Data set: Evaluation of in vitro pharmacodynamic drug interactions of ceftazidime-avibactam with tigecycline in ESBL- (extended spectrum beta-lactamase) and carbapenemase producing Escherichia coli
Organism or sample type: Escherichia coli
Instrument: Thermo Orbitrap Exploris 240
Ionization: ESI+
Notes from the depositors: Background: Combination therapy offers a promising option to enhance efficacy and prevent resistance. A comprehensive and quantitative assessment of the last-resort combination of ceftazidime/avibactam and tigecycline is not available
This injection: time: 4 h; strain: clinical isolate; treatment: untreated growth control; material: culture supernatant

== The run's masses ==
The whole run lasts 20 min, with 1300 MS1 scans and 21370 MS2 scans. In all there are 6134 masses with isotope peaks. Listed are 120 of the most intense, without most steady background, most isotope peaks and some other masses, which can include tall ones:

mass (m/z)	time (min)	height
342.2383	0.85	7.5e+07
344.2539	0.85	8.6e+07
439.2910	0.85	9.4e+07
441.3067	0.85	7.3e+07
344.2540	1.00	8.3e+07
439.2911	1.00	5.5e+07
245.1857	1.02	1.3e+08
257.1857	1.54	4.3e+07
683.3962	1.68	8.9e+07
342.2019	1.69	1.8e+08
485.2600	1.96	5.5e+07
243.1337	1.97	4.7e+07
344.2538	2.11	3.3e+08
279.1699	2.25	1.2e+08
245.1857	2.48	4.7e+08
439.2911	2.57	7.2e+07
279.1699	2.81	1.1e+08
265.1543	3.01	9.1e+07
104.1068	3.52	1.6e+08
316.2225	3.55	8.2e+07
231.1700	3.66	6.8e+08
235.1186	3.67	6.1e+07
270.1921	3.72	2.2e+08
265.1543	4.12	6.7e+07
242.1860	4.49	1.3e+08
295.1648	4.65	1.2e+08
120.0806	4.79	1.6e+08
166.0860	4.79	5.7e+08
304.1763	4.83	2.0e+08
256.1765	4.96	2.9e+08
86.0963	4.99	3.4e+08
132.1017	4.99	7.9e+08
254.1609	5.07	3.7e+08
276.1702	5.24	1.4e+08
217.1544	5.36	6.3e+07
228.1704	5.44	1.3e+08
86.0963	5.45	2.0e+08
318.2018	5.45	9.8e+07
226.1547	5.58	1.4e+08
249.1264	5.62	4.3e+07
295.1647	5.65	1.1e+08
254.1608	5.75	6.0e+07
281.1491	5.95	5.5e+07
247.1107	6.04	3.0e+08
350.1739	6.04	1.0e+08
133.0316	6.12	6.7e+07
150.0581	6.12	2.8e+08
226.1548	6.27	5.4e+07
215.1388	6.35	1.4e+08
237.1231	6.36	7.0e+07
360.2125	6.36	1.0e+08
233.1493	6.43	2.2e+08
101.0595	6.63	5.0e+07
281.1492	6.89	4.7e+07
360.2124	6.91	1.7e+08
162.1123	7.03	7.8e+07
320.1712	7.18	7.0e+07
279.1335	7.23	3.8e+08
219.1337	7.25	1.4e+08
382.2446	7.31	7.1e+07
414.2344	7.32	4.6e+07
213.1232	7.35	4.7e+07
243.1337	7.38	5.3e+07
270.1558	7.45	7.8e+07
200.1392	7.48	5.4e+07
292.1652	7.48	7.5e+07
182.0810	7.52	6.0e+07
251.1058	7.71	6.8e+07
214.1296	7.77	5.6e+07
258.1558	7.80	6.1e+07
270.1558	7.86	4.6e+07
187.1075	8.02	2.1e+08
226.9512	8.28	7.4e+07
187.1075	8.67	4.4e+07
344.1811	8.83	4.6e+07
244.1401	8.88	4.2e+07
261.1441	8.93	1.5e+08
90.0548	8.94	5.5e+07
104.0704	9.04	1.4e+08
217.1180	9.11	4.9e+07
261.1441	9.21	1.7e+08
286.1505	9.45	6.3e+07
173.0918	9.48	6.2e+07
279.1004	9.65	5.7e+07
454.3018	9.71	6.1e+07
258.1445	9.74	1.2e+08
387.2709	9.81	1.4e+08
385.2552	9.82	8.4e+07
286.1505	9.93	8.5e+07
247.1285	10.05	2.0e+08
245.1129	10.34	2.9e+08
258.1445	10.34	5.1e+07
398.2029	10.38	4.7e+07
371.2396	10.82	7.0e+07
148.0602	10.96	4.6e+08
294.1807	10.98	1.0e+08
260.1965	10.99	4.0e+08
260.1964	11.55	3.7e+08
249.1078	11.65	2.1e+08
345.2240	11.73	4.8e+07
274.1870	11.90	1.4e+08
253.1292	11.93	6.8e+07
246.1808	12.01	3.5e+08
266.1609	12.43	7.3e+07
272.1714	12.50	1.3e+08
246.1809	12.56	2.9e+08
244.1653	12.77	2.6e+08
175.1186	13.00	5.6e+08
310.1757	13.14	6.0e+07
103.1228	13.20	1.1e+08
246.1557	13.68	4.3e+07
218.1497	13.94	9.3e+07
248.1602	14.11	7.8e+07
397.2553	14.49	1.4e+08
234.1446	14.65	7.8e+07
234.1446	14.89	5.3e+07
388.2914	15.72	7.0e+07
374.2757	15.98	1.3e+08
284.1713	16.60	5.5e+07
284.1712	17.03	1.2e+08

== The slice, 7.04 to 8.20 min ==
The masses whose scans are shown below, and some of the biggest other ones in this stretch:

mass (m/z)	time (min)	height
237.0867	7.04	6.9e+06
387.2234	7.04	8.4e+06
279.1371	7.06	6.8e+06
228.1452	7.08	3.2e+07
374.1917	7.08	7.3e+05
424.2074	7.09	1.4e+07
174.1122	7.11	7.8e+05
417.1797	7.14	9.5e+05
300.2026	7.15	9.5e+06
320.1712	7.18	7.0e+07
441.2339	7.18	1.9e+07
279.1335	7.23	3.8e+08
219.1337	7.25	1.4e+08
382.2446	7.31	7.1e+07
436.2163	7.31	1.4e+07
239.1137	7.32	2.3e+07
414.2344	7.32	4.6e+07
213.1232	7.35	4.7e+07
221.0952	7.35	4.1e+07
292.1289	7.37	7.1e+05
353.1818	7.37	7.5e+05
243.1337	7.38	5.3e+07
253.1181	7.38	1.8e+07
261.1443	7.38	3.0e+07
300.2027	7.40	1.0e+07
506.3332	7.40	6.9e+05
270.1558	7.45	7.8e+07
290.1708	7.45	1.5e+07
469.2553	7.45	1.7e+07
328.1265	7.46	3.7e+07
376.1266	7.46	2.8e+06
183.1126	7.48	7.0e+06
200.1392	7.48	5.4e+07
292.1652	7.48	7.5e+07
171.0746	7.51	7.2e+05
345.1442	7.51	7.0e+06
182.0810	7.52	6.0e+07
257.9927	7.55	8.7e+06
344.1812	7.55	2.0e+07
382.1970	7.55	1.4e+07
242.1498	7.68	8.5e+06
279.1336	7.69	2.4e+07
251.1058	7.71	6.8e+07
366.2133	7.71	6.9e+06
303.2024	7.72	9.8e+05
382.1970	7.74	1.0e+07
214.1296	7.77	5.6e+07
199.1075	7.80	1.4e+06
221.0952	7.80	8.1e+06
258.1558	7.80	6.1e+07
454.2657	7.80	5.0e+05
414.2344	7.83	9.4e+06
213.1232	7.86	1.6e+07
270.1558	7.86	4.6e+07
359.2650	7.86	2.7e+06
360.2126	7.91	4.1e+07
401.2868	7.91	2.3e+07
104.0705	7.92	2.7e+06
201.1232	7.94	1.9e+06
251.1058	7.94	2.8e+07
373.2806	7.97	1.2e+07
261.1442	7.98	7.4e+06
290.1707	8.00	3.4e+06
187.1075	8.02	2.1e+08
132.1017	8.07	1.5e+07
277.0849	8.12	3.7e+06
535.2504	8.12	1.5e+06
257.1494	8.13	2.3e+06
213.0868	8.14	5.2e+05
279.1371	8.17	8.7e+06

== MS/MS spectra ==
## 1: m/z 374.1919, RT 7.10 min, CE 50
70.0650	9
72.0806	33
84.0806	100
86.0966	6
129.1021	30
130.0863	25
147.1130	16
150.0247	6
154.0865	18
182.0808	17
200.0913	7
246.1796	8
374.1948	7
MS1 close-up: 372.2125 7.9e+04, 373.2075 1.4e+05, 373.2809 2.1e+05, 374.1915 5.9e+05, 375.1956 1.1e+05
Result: Likely formula C16H27N3O7 ([M+H]+, ion C16H28N3O7+). Estimated probability 0.99.
Chance of each structure for C16H27N3O7 [M+H]+: CC(C)C(NC(=O)C(=O)CCC(=O)O)C(=O)NC(CCCCN)C(=O)O (in silico) 0.16; none of these 0.84
Fragment ions: 70.0650 = C4H8N+; 72.0806 = C4H10N+; 84.0806 = C5H10N+; 86.0966 = C5H12N+; 129.1021 = C6H13N2O+; 130.0863 = C6H12NO2+; 147.1130 = C6H15N2O2+; 154.0865 = C8H12NO2+; 182.0808 = C9H12NO3+; 200.0913 = C9H14NO4+; 374.1948 = C16H28N3O7+ precursor

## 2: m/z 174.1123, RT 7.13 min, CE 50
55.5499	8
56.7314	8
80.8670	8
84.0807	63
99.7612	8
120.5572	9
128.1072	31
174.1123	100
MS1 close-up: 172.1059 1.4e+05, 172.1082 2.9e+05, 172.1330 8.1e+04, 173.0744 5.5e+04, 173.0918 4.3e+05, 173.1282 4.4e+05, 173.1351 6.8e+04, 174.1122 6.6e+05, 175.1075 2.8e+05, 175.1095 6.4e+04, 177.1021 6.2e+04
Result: Likely formula C8H15NO3 ([M+H]+, ion C8H16NO3+). A better scan would help confirm this. Estimated probability 0.91.
Chance of each structure for C8H15NO3 [M+H]+: 2-amino-8-oxooctanoic acid, NC(CCCCCC=O)C(=O)O 0.07; O=C(O)C(O)CC1CCCCN1 (in silico) 0.05; none of these 0.88
Fragment ions: 84.0807 = C5H10N+; 128.1072 = C7H14NO+; 174.1123 = C8H16NO3+ precursor

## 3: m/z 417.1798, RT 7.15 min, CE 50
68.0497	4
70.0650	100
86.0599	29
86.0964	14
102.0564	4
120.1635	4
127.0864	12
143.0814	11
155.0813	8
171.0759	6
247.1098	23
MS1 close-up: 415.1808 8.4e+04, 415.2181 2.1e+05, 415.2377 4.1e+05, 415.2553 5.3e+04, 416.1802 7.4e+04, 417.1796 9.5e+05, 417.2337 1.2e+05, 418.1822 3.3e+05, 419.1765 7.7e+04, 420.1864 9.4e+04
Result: Likely formula C17H28N4O6S ([M+H]+, ion C17H29N4O6S+). Estimated probability 0.95.
Chance of each structure for C17H28N4O6S [M+H]+: CSCCC(NC(=O)C1CCCN1C(=O)CNC(=O)C1CC(O)CN1)C(=O)O (in silico) 0.11; CSCCC(NC(=O)C1CCCN1C(=O)C1CC(O)CN1C(=O)CN)C(=O)O (in silico) 0.04; none of these 0.85
Fragment ions: 68.0497 = C4H6N+; 70.0650 = C4H8N+; 86.0599 = C4H8NO+; 86.0964 = C5H12N+; 127.0864 = C6H11N2O+; 143.0814 = C6H11N2O2+; 155.0813 = C7H11N2O2+; 171.0759 = C7H11N2O3+

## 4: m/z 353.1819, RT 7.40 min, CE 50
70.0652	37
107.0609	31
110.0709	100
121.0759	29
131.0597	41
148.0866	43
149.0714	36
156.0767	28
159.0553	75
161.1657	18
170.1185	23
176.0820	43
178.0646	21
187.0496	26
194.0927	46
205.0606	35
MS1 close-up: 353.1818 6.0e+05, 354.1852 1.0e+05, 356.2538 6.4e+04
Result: Likely formula C16H24N4O5 ([M+H]+, ion C16H25N4O5+). Estimated probability 0.92. Class: Carboxylic acids and derivatives.
Fragment ions: 70.0652 = C4H8N+; 107.0609 = C6H7N2+; 110.0709 = C5H8N3+; 121.0759 = C7H9N2+; 131.0597 = C8H7N2+; 148.0866 = C8H10N3+; 149.0714 = C8H9N2O+; 156.0767 = C6H10N3O2+; 159.0553 = C9H7N2O+; 161.1657 = C8H21N2O+; 176.0820 = C9H10N3O+; 178.0646 = C13H8N+; 187.0496 = C10H7N2O2+; 194.0927 = C9H12N3O2+; 205.0606 = C10H9N2O3+

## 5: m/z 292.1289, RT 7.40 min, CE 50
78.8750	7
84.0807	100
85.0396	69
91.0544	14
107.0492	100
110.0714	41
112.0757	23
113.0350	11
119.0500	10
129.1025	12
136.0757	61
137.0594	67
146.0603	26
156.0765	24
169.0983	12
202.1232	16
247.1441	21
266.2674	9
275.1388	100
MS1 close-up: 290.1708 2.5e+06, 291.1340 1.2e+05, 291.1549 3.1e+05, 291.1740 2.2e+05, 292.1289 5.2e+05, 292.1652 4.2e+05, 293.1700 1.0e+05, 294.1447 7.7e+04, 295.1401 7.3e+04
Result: Low-mass fragments fit 156.0765 C6H10N3O2+, 137.0594 C8H9O2+, 136.0757 C8H10NO+, 129.1025 C6H13N2O+, 112.0757 C6H10NO+, 110.0714 C5H8N3+, 107.0492 C7H7O+, 91.0544 C7H7+, 85.0396 C3H5N2O+, 84.0807 C5H10N+. No confident formula. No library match.

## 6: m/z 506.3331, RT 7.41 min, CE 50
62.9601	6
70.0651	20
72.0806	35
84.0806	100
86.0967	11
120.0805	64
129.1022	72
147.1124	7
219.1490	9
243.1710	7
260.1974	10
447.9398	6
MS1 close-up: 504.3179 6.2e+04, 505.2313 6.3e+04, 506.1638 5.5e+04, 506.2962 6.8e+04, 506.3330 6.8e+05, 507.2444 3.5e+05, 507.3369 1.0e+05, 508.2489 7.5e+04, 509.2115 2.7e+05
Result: Likely formula C26H43N5O5 ([M+H]+, ion C26H44N5O5+). Estimated probability 0.99.
Fragment ions: 70.0651 = C4H8N+; 72.0806 = C4H10N+; 84.0806 = C5H10N+; 86.0967 = C5H12N+; 120.0805 = C8H10N+; 129.1022 = C6H13N2O+; 147.1124 = C6H15N2O2+; 219.1490 = C13H19N2O+; 243.1710 = C12H23N2O3+; 260.1974 = C12H26N3O3+

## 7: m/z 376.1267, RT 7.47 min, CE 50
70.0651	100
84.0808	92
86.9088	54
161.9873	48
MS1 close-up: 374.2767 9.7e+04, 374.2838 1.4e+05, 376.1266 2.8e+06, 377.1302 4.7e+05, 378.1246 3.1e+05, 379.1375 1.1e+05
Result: Likely formula C16H23N3O5 ([M+K]+, ion C16H23KN3O5+). This ion alone may not settle the call. Estimated probability 0.91.
Fragment ions: 70.0651 = C4H8N+; 84.0808 = C5H10N+

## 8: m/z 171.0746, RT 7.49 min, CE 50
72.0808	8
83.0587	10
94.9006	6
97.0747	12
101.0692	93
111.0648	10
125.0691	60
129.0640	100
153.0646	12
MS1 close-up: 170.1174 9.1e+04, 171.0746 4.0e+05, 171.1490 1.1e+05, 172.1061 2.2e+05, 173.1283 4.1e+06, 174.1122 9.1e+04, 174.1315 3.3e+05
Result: Mass differences fit H2O to 153.0646, C2H2O to 129.0640, CH2O2 to 125.0691, C2H2O3 to 97.0747. Low-mass fragments fit 72.0808 C4H10N+. No confident formula. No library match.

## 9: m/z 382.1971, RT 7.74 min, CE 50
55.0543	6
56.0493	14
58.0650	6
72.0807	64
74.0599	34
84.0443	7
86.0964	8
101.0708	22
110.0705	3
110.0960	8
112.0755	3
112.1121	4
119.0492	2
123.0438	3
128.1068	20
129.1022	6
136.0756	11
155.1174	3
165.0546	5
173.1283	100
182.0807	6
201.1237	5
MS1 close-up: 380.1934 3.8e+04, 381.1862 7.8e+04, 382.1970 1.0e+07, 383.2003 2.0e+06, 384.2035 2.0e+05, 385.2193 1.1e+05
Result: Likely formula C18H27N3O6 ([M+H]+, ion C18H28N3O6+). Estimated probability 1.00.
Chance of each structure for C18H27N3O6 [M+H]+: Thr-Val-Tyr, CC(C)C(NC(=O)C(N)C(C)O)C(=O)NC(Cc1ccc(O)cc1)C(=O)O 0.50; Val-Thr-Tyr, CC(C)C(N)C(=O)NC(C(=O)NC(Cc1ccc(O)cc1)C(=O)O)C(C)O 0.04; none of these 0.46
Fragment ions: 55.0543 = C4H7+; 56.0493 = C3H6N+; 58.0650 = C3H8N+; 72.0807 = C4H10N+; 74.0599 = C3H8NO+; 84.0443 = C4H6NO+; 86.0964 = C5H12N+; 101.0708 = C4H9N2O+; 110.0960 = C7H12N+; 128.1068 = C7H14NO+; 129.1022 = C6H13N2O+; 136.0756 = C8H10NO+; 165.0546 = C9H9O3+; 173.1283 = C8H17N2O2+; 182.0807 = C9H12NO3+; 201.1237 = C9H17N2O3+

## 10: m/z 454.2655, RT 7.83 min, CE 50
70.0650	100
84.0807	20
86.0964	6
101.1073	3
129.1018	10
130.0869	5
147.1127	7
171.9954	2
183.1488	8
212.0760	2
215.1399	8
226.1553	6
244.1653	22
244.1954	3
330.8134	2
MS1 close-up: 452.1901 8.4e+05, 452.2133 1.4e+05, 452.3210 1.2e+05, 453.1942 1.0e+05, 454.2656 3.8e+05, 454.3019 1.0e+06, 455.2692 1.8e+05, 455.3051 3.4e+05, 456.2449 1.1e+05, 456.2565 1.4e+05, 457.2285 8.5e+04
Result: Best ion formula, uncertain: C21H36N5O6+. Estimated probability 0.70. The spectrum may be mixed.
Fragment ions: 70.0650 = C4H8N+; 84.0807 = C5H10N+; 86.0964 = C5H12N+; 129.1018 = C6H13N2O+; 130.0869 = C6H12NO2+; 147.1127 = C6H15N2O2+; 183.1488 = C10H19N2O+; 226.1553 = C11H20N3O2+; 244.1653 = C11H22N3O3+

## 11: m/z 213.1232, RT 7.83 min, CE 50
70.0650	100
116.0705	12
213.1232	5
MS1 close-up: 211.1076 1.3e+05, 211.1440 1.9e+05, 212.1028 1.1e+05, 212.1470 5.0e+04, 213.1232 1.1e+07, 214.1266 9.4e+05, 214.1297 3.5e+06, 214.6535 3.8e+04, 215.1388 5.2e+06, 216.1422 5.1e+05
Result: [M+H]+ of C10H16N2O3; a weak lead is Pro-Pro, O=C(O)C1CCCN1C(=O)C1CCCN1 or something close to it. Estimated probability 0.60.
Fragment ions: 70.0650 = C4H8N+; 116.0705 = C5H10NO2+; 213.1232 = C10H17N2O3+ precursor

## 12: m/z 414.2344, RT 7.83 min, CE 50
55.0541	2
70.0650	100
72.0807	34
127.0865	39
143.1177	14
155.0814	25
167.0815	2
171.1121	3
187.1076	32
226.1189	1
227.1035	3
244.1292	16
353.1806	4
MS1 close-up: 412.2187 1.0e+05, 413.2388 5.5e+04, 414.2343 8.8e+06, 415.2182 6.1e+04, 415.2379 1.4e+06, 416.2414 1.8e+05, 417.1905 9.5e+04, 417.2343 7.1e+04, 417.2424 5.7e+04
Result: [M+H]+ of C18H31N5O6; a weak lead is CC(N)C(=O)NC(C(=O)NCC(=O)N1CCCC1C(=O)NC(C)C(=O)O)C(C)C or something close to it. Estimated probability 0.51.
Chance of each structure for C18H31N5O6 [M+H]+: CC(N)C(=O)NC(C(=O)NCC(=O)N1CCCC1C(=O)NC(C)C(=O)O)C(C)C 0.39; CC(NC(=O)C1CCCN1C(=O)CNC(=O)C(C)NC(=O)C(N)C(C)C)C(=O)O (in silico) 0.03; none of these 0.58
Fragment ions: 70.0650 = C4H8N+; 72.0807 = C4H10N+; 127.0865 = C6H11N2O+; 143.1177 = C7H15N2O+; 155.0814 = C7H11N2O2+; 187.1076 = C8H15N2O3+; 244.1292 = C10H18N3O4+; 353.1806 = C16H25N4O5+

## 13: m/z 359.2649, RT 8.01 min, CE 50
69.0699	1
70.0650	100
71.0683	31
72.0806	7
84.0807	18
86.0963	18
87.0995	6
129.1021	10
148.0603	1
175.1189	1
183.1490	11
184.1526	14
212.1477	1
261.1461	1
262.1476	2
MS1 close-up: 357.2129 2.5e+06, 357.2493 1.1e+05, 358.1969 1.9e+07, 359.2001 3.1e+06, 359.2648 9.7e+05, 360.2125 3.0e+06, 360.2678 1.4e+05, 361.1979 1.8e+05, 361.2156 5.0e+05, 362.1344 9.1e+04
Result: Likely formula C17H34N4O4 ([M+H]+, ion C17H35N4O4+). Estimated probability 0.98.
Fragment ions: 70.0650 = C4H8N+; 72.0806 = C4H10N+; 84.0807 = C5H10N+; 86.0963 = C5H12N+; 129.1021 = C6H13N2O+; 183.1490 = C10H19N2O+

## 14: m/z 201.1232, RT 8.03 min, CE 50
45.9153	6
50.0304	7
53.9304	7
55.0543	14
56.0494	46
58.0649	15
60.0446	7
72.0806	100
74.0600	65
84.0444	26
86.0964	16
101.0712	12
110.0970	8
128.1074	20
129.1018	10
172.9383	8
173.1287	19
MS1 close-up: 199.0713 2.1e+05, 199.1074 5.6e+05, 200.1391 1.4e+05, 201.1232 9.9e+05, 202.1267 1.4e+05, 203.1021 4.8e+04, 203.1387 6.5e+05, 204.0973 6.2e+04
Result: Composition C9H17N2O3+; not identified further. Estimated probability 1.00.
Fragment ions: 55.0543 = C4H7+; 56.0494 = C3H6N+; 58.0649 = C3H8N+; 60.0446 = C2H6NO+; 72.0806 = C4H10N+; 74.0600 = C3H8NO+; 84.0444 = C4H6NO+; 86.0964 = C5H12N+; 101.0712 = C4H9N2O+; 110.0970 = C7H12N+; 128.1074 = C7H14NO+; 129.1018 = C6H13N2O+; 173.1287 = C8H17N2O2+

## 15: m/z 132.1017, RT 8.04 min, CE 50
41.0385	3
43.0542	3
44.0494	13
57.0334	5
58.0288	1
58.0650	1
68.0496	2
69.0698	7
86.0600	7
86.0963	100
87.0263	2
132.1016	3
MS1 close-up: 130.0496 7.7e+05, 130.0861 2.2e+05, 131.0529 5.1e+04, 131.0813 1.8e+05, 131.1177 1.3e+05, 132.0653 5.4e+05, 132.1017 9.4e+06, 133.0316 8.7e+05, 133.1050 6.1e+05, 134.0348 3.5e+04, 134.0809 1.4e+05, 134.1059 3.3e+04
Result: Level 3: C6H13NO2 | [M+H]+ | Leucine or isomer | CC(C)CC(N)C(=O)O Could also be Norleucine (CCCCC(N)C(=O)O).
Fragment ions: 41.0385 = C3H5+; 43.0542 = C3H7+; 44.0494 = C2H6N+; 69.0698 = C5H9+; 86.0963 = C5H12N+; 132.1016 = C6H14NO2+ precursor

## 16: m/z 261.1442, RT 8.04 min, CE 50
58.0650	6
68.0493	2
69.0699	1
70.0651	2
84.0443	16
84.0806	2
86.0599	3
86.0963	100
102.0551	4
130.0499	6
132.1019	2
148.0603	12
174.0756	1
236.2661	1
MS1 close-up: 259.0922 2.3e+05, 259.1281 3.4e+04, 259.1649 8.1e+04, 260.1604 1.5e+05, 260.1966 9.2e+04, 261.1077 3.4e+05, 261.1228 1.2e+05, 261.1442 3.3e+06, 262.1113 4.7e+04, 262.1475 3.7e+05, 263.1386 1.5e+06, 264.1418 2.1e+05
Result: Formula C11H20N2O5, ion [M+H]+. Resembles Leu-Glu (C(CC(=O)O)C(NC(=O)C(N)CC(C)C)C(=O)O) but not peak for peak; possibly an isomer. Alternative with the same formula: Isoleucylglutamate (CCC(C)C(N)C(=O)NC(CCC(=O)O)C(=O)O).
Fragment ions: 69.0699 = C5H9+; 70.0651 = C4H8N+; 84.0443 = C4H6NO+; 84.0806 = C5H10N+; 86.0963 = C5H12N+; 102.0551 = C4H8NO2+; 130.0499 = C5H8NO3+; 148.0603 = C5H10NO4+

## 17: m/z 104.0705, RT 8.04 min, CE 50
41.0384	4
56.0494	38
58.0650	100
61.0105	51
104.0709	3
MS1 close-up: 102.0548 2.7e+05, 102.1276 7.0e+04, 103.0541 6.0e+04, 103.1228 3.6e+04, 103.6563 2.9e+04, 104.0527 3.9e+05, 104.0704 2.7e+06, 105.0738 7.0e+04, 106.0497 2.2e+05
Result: Likely formula C4H9NO2 ([M+H]+, ion C4H10NO2+). Estimated probability 0.96.
Chance of each structure for C4H9NO2 [M+H]+: 2-aminobutyric acid, CCC(N)C(=O)O 0.05; N-Ethylglycine, CCNCC(=O)O 0.03; Dimethylglycine, CN(C)CC(=O)O 0.03; none of these 0.89
Fragment ions: 41.0384 = C3H5+; 56.0494 = C3H6N+; 58.0650 = C3H8N+; 104.0709 = C4H10NO2+ precursor

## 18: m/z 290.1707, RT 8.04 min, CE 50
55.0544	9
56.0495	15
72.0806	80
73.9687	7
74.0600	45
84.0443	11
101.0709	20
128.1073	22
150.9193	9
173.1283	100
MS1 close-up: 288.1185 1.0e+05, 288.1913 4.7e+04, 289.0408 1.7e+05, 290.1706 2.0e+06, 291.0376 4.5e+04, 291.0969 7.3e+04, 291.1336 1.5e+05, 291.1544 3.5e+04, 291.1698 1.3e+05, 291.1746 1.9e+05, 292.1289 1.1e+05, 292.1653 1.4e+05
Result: Composition C12H24N3O5+; not identified further. Estimated probability 1.00.
Fragment ions: 55.0544 = C4H7+; 56.0495 = C3H6N+; 72.0806 = C4H10N+; 74.0600 = C3H8NO+; 84.0443 = C4H6NO+; 101.0709 = C4H9N2O+; 128.1073 = C7H14NO+; 173.1283 = C8H17N2O2+

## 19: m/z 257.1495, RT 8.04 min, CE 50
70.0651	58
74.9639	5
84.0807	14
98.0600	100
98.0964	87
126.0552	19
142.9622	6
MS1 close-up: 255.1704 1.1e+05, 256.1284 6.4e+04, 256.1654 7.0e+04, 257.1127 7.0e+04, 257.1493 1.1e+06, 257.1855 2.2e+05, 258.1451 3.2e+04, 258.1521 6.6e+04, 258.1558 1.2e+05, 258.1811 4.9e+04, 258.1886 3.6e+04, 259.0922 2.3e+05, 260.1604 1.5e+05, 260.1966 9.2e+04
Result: Composition C12H21N2O4+; not identified further. Estimated probability 0.90.
Chance of each structure for C12H20N2O4 [M+H]+: CCC(C)C(NC(=O)C1CCCN1C=O)C(=O)O (in silico) 0.06; CC(C)CC(NC(=O)C1CCCN1C=O)C(=O)O (in silico) 0.04; none of these 0.90
Fragment ions: 70.0651 = C4H8N+; 84.0807 = C5H10N+; 98.0600 = C5H8NO+; 98.0964 = C6H12N+; 126.0552 = C6H8NO2+

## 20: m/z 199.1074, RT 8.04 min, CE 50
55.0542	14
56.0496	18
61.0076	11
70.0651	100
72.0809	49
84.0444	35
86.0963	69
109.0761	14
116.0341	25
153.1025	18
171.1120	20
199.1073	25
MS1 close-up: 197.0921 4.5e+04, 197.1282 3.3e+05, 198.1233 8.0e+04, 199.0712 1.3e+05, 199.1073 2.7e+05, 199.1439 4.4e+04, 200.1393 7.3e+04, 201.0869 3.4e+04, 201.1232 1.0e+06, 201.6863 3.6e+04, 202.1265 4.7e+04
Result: Composition C9H15N2O3+; not identified further. Estimated probability 1.00.
Fragment ions: 55.0542 = C4H7+; 56.0496 = C3H6N+; 70.0651 = C4H8N+; 72.0809 = C4H10N+; 84.0444 = C4H6NO+; 86.0963 = C5H12N+; 109.0761 = C6H9N2+; 116.0341 = C4H6NO3+; 153.1025 = C8H13N2O+; 171.1120 = C8H15N2O2+; 199.1073 = C9H15N2O3+ precursor

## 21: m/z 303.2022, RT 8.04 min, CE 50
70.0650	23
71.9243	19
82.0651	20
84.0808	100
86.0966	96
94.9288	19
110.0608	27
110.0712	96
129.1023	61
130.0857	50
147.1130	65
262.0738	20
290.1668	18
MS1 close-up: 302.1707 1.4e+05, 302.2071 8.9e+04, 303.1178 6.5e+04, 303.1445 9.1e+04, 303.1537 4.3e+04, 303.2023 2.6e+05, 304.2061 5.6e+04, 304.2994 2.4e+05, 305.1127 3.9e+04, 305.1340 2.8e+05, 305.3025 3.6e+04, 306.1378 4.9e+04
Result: Likely formula C13H26N4O4 ([M+H]+, ion C13H27N4O4+). Estimated probability 0.94.
Chance of each structure for C13H26N4O4 [M+H]+: CCC(C)C(NC(N)=O)C(=O)NC(CCCCN)C(=O)O (in silico) 0.17; none of these 0.83
Fragment ions: 70.0650 = C4H8N+; 82.0651 = C5H8N+; 84.0808 = C5H10N+; 86.0966 = C5H12N+; 110.0608 = C6H8NO+; 110.0712 = C5H8N3+; 129.1023 = C6H13N2O+; 130.0857 = C6H12NO2+; 147.1130 = C6H15N2O2+

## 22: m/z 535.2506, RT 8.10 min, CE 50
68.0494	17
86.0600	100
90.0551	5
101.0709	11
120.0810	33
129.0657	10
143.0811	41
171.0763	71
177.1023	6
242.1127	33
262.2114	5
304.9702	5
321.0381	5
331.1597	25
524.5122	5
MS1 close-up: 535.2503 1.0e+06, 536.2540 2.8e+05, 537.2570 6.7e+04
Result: Likely formula C24H34N6O8 ([M+H]+, ion C24H35N6O8+). Estimated probability 0.96.
Chance of each structure for C24H34N6O8 [M+H]+: CC(NC(=O)C(C)NC(=O)CNC(=O)C1CC(O)CN1C(=O)C(Cc1ccccc1)NC(=O)CN)C(=O)O (in silico) 0.19; none of these 0.81
Fragment ions: 68.0494 = C4H6N+; 86.0600 = C4H8NO+; 90.0551 = C3H8NO2+; 101.0709 = C4H9N2O+; 120.0810 = C8H10N+; 129.0657 = C5H9N2O2+; 143.0811 = C6H11N2O2+; 171.0763 = C7H11N2O3+; 177.1023 = C10H13N2O+; 242.1127 = C10H16N3O4+; 262.2114 = C12H28N3O3+

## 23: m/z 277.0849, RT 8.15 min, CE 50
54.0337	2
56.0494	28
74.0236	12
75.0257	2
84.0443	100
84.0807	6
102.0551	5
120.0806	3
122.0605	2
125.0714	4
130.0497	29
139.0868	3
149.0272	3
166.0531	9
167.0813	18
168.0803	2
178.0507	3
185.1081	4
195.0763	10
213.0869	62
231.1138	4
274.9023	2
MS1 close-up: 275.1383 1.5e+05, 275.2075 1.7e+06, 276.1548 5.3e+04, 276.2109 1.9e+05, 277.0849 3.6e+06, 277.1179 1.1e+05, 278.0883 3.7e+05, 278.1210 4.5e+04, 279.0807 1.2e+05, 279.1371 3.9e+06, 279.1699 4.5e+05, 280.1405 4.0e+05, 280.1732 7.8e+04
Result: Composition C10H17N2O5S+; not identified further. Estimated probability 0.98.
Chance of each structure: C[S+]([O-])CCC(NC(=O)C(N)CCC(=O)O)C(=O)O as [M+H-H2O]+ 0.15; CS(=O)CCC(NC(=O)C1CCC(=O)N1)C(=O)O as [M+H]+ (in silico) 0.06; none of these 0.79
Fragment ions: 56.0494 = C3H6N+; 74.0236 = C2H4NO2+; 84.0443 = C4H6NO+; 84.0807 = C5H10N+; 102.0551 = C4H8NO2+; 125.0714 = C6H9N2O+; 130.0497 = C5H8NO3+; 166.0531 = C5H12NO3S+; 167.0813 = C8H11N2O2+; 195.0763 = C9H11N2O3+; 213.0869 = C9H13N2O4+

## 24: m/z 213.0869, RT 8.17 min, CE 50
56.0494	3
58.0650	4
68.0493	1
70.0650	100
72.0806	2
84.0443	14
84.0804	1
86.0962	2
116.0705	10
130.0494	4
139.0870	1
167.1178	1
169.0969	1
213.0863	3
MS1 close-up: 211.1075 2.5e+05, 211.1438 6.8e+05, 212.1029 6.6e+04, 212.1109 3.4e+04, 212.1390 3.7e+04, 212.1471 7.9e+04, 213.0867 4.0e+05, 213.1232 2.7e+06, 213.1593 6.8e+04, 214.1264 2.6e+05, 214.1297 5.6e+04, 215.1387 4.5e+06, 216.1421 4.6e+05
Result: Composition C9H13N2O4+; not identified further. Estimated probability 0.99.
Fragment ions: 70.0650 = C4H8N+; 84.0443 = C4H6NO+; 116.0705 = C5H10NO2+; 130.0494 = C5H8NO3+; 213.0863 = C9H13N2O4+ precursor

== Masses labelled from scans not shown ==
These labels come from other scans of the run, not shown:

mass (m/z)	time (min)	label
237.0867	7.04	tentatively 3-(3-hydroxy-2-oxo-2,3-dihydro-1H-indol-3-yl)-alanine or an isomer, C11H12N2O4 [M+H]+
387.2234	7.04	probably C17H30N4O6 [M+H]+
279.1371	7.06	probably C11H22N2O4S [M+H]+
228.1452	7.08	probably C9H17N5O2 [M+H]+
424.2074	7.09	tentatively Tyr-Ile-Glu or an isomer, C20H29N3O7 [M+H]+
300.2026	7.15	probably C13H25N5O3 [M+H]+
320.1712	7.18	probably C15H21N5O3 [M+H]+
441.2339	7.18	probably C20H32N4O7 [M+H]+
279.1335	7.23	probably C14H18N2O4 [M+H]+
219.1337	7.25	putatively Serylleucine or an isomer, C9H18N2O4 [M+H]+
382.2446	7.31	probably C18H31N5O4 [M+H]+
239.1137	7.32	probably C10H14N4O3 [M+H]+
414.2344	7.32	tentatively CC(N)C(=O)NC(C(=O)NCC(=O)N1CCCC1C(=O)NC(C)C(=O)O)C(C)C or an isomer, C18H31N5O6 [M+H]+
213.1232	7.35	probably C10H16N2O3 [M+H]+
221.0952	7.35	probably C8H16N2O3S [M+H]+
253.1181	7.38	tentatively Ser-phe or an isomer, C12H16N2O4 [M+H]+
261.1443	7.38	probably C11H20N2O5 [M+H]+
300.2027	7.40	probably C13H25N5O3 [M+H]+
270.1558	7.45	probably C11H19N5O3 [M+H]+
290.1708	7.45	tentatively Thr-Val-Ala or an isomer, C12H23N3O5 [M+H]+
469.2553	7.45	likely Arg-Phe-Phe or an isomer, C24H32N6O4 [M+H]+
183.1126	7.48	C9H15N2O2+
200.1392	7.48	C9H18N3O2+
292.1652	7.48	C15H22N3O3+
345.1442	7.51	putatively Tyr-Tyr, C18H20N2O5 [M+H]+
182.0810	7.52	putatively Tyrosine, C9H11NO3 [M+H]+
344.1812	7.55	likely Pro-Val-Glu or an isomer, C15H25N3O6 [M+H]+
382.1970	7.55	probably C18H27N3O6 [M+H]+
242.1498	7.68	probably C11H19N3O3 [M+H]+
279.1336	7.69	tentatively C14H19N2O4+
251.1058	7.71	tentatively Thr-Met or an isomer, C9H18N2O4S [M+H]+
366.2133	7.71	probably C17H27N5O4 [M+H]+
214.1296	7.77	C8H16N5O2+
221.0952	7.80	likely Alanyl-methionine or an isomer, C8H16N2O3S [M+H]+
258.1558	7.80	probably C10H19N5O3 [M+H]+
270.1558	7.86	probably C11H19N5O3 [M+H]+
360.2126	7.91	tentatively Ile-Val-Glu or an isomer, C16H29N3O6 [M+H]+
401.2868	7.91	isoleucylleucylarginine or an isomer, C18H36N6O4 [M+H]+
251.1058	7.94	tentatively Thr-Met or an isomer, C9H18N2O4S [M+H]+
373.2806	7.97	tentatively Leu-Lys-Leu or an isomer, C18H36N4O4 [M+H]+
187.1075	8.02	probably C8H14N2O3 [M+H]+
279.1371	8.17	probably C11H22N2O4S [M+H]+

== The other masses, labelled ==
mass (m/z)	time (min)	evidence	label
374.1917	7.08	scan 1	probably C16H27N3O7 [M+H]+
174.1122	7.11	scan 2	probably C8H15NO3 [M+H]+
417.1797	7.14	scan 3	probably C17H28N4O6S [M+H]+
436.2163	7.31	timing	probably [M+Na]+ of the molecule that gives 414.2344 (C18H31N5O6)
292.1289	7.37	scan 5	unassigned
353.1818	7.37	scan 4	probably C16H24N4O5 [M+H]+
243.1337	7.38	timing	probably [M+H-H2O]+ of the molecule that gives 261.1443 (C11H20N2O5)
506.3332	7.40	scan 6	probably C26H43N5O5 [M+H]+
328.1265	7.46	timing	probably [M+K]+ of the molecule that gives 290.1708 (tentatively Thr-Val-Ala or an isomer)
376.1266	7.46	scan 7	probably C16H23N3O5 [M+K]+
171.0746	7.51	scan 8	unassigned
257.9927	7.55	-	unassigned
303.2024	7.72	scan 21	probably C13H26N4O4 [M+H]+
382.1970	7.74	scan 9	probably C18H27N3O6 [M+H]+
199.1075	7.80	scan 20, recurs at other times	C9H15N2O3+ (perhaps background, or a peak's tail)
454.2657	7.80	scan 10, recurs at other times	tentatively C21H36N5O6+ (the spectrum may be mixed) (perhaps background, or a peak's tail)
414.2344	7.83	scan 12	tentatively CC(N)C(=O)NC(C(=O)NCC(=O)N1CCCC1C(=O)NC(C)C(=O)O)C(C)C or an isomer, C18H31N5O6 [M+H]+
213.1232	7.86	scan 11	tentatively Pro-Pro or an isomer, C10H16N2O3 [M+H]+
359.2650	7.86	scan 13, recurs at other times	probably C17H34N4O4 [M+H]+ (perhaps background, or a peak's tail)
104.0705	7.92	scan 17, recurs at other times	probably C4H9NO2 [M+H]+ (perhaps background, or a peak's tail)
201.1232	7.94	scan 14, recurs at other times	C9H17N2O3+ (perhaps background, or a peak's tail)
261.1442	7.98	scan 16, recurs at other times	tentatively Leu-Glu or an isomer, C11H20N2O5 [M+H]+ (perhaps background, or a peak's tail)
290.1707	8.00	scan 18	C12H24N3O5+
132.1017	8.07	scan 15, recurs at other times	tentatively Leucine or an isomer, C6H13NO2 [M+H]+ (perhaps background, or a peak's tail)
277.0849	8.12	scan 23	C10H17N2O5S+
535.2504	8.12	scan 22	probably C24H34N6O8 [M+H]+
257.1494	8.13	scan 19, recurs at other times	C12H21N2O4+ (perhaps background, or a peak's tail)
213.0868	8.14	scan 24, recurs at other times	C9H13N2O4+ (perhaps background, or a peak's tail)

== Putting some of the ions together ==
- At 7.32 min, 2 masses probably come from one molecule, tentatively CC(N)C(=O)NC(C(=O)NCC(=O)N1CCCC1C(=O)NC(C)C(=O)O)C(C)C or an isomer (C18H31N5O6): 414.2344 [M+H]+ and 436.2163 [M+Na]+.
- At 7.38 min, 2 masses probably come from one molecule, C11H20N2O5: 261.1443 [M+H]+ and 243.1337 [M+H-H2O]+.
- At 7.45 min, 2 masses probably come from one molecule, tentatively Thr-Val-Ala or an isomer (C12H23N3O5): 290.1708 [M+H]+ and 328.1265 [M+K]+.